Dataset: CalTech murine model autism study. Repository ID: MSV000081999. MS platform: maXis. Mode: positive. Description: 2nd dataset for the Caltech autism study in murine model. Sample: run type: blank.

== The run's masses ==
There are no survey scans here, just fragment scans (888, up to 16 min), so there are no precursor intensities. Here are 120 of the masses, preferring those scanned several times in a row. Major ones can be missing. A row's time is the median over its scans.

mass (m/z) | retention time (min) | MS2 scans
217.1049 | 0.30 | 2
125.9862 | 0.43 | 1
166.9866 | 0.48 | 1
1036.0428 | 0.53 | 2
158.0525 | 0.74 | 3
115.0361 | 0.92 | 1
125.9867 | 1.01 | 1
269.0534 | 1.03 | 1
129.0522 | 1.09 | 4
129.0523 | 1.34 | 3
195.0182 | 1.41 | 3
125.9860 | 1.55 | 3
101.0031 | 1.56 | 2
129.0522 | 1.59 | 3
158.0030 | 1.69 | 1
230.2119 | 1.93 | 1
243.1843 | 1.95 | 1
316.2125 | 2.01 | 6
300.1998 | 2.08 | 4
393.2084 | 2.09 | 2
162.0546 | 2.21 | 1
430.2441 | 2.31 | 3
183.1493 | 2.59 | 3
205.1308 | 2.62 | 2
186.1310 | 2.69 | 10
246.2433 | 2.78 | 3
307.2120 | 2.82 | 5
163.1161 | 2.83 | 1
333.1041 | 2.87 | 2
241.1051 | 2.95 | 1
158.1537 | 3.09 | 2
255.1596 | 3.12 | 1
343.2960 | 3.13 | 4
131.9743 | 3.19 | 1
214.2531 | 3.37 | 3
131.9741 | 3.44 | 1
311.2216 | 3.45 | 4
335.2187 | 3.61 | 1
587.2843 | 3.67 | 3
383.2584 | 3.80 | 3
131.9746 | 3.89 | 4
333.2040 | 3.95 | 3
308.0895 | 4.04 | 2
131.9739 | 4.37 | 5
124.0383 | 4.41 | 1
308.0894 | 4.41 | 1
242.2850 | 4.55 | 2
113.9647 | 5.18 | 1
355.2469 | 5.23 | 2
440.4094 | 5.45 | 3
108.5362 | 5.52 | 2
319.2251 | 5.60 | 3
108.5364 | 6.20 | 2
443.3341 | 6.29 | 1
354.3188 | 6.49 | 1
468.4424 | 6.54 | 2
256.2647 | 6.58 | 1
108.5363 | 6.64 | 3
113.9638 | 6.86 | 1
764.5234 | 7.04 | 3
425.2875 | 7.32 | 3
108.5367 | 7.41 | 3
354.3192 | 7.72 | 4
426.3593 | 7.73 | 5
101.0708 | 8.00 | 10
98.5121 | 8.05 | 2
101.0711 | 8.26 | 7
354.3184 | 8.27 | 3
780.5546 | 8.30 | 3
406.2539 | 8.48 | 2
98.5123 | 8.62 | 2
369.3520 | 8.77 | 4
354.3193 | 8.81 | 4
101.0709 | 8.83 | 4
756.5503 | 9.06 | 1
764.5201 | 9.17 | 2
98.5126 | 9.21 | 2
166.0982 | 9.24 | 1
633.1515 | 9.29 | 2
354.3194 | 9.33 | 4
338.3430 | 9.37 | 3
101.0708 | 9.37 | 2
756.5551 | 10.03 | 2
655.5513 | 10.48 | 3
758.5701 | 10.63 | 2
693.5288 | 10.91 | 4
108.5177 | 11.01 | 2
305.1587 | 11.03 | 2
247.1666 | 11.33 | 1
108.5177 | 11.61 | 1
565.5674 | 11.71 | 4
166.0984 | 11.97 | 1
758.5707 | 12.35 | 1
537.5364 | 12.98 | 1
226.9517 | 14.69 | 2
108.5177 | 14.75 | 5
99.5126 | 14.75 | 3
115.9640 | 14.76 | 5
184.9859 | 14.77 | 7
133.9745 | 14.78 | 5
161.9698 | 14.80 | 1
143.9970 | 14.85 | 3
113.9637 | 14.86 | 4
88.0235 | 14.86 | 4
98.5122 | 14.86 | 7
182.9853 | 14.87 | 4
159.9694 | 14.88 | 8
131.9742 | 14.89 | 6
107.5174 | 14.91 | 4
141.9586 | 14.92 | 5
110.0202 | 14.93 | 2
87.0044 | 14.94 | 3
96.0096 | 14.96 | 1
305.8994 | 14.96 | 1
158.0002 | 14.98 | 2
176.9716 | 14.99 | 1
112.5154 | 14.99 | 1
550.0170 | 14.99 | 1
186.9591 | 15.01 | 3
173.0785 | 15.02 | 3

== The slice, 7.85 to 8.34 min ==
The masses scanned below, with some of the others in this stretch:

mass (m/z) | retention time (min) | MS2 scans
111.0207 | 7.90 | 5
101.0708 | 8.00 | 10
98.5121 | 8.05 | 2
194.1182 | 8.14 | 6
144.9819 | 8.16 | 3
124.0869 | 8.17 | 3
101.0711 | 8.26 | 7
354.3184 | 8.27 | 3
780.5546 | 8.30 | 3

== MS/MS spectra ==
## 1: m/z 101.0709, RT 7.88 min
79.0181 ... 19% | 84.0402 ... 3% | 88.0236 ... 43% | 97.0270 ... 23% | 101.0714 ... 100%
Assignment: Ion C4H9N2O+, likely [M+H]+ of C4H8N2O; structure open.

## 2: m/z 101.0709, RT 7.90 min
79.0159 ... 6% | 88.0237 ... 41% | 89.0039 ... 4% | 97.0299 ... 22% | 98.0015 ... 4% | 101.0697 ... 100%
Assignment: Ion C4H9N2O+, likely [M+H]+ of C4H8N2O; structure open.

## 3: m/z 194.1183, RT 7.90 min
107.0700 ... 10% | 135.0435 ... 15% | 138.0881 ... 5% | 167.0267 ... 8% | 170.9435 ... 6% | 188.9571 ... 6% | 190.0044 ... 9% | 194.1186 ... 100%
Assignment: Ion formula C11H16NO2+; adduct and structure open. This scan alone may not settle the call.

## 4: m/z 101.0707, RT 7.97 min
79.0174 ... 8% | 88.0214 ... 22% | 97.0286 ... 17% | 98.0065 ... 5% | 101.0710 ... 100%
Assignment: Ion formula C4H9N2O+; adduct and structure open. This scan alone may not settle the call.

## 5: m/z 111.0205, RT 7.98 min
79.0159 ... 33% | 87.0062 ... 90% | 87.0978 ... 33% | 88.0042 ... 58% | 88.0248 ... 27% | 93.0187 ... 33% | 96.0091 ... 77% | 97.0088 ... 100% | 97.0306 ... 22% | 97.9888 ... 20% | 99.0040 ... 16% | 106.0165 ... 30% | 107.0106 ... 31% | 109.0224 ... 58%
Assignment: By mass alone: 96.0091 C4H2NO2+.

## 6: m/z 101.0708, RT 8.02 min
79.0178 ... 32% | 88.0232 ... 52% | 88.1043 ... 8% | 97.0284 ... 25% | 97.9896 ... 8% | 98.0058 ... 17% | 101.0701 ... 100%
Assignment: Ion formula C4H9N2O+; adduct and structure open. This scan alone may not settle the call. Some main peaks are unassigned, so the spectrum may be mixed.

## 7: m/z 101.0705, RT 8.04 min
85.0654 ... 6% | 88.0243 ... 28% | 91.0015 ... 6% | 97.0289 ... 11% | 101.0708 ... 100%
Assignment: Ion formula C4H9N2O+; adduct and structure open. This scan alone may not settle the call.

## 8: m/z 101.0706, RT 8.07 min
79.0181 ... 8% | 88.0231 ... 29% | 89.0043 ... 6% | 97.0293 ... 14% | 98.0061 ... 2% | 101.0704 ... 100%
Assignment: Ion C4H9N2O+, likely [M+H]+ of C4H8N2O; structure open.

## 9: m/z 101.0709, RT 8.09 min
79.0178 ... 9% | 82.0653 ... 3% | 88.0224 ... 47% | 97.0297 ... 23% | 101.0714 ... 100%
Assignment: Ion C4H9N2O+, likely [M+H]+ of C4H8N2O; structure open.

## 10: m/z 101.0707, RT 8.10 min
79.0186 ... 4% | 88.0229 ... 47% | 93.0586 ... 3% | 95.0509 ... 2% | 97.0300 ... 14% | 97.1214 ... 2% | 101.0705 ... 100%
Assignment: Ion C4H9N2O+, likely [M+H]+ of C4H8N2O; structure open.

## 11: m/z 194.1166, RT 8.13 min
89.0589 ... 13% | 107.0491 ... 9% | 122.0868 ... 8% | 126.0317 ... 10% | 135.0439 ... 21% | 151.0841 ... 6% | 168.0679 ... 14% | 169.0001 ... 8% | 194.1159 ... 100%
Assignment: Ion formula probably C11H16NO2+.

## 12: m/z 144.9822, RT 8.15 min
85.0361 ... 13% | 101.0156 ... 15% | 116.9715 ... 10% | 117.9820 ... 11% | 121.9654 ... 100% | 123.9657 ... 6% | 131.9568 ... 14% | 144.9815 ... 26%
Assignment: Reads as inorganic or metal-containing ion.

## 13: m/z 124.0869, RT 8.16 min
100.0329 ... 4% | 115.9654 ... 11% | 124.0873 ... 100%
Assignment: Ion formula probably C6H10N3+. This scan alone may not settle the call.

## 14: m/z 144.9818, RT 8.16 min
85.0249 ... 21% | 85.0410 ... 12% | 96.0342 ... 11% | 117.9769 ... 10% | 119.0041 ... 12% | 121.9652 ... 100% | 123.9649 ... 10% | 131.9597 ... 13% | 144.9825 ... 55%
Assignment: Reads as inorganic or metal-containing ion.

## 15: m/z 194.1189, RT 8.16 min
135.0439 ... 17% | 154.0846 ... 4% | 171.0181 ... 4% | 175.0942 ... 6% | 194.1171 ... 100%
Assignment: Ion formula probably C11H16NO2+. This scan alone may not settle the call.
Peak formulas, by exact mass: 135.0439 C8H7O2+ | 154.0846 C8H12NO2+ | 194.1171 precursor

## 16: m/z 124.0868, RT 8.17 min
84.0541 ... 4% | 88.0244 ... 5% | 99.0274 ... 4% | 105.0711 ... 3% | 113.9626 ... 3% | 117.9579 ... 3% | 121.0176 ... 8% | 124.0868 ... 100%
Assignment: Ion formula probably C6H10N3+. This scan alone may not settle the call.

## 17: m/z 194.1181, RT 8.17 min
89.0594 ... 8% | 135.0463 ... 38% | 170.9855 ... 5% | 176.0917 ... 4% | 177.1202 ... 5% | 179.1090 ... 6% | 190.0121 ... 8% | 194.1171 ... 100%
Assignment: Ion formula C11H16NO2+; adduct and structure open. This scan alone may not settle the call.

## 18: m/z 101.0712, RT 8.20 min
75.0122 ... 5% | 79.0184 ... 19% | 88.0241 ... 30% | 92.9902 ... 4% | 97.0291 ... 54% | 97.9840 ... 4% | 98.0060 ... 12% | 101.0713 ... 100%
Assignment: Ion formula probably C4H9N2O+. This scan alone may not settle the call. Some main peaks are unassigned, so the spectrum may be mixed.

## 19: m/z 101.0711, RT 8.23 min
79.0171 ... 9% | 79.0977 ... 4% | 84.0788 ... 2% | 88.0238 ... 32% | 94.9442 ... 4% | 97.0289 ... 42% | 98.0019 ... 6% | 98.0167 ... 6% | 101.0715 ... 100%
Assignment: Ion C4H9N2O+, likely [M+H]+ of C4H8N2O; structure open.

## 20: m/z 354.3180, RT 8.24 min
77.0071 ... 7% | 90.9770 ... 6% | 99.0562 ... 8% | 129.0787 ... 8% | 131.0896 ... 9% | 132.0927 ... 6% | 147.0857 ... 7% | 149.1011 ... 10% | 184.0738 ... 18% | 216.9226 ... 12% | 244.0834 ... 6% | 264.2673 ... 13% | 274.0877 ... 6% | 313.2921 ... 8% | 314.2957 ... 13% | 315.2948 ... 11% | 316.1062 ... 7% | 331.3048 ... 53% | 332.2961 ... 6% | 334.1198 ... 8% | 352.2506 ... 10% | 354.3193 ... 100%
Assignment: By mass alone: 99.0562 C4H7N2O+.

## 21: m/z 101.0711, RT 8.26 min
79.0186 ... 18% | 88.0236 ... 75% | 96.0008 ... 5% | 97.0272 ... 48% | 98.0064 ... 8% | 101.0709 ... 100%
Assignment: Ion C4H9N2O+, likely [M+H]+ of C4H8N2O; structure open. Some main peaks are unassigned, so the spectrum may be mixed.

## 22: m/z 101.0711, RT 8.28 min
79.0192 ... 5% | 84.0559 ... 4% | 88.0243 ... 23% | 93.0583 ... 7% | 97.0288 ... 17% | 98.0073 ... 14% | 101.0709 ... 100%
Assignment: Ion C4H9N2O+, likely [M+H]+ of C4H8N2O; structure open.

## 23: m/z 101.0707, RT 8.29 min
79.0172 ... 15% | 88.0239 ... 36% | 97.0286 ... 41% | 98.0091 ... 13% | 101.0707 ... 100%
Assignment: Ion formula probably C4H9N2O+. This scan alone may not settle the call. Some main peaks are unassigned, so the spectrum may be mixed.

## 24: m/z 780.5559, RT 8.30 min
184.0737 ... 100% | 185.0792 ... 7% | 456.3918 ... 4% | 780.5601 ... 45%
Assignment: Level 3: PC 36:5 | C44H78NO8P | [M+H]+.
Peak formulas, by exact mass: 184.0737 C5H15NO4P+ | 780.5601 precursor

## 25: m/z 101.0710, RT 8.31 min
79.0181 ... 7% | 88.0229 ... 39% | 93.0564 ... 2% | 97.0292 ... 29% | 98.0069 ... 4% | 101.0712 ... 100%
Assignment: Ion C4H9N2O+, likely [M+H]+ of C4H8N2O; structure open.

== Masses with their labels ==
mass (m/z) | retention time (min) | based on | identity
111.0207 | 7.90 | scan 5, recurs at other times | no label (perhaps background, or a peak's tail)
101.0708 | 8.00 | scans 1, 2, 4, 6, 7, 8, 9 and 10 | probably C4H8N2O [M+H]+
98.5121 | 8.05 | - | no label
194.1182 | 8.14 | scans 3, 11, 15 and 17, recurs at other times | probably C11H16NO2+ (perhaps background, or a peak's tail)
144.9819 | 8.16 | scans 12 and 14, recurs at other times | probably an inorganic or metal-containing ion (perhaps background, or a peak's tail)
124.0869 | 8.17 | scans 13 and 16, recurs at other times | tentatively C6H10N3+ (perhaps background, or a peak's tail)
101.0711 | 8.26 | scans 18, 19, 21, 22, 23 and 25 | probably C4H8N2O [M+H]+
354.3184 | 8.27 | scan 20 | no label
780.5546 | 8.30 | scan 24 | PC 36:5, C44H78NO8P [M+H]+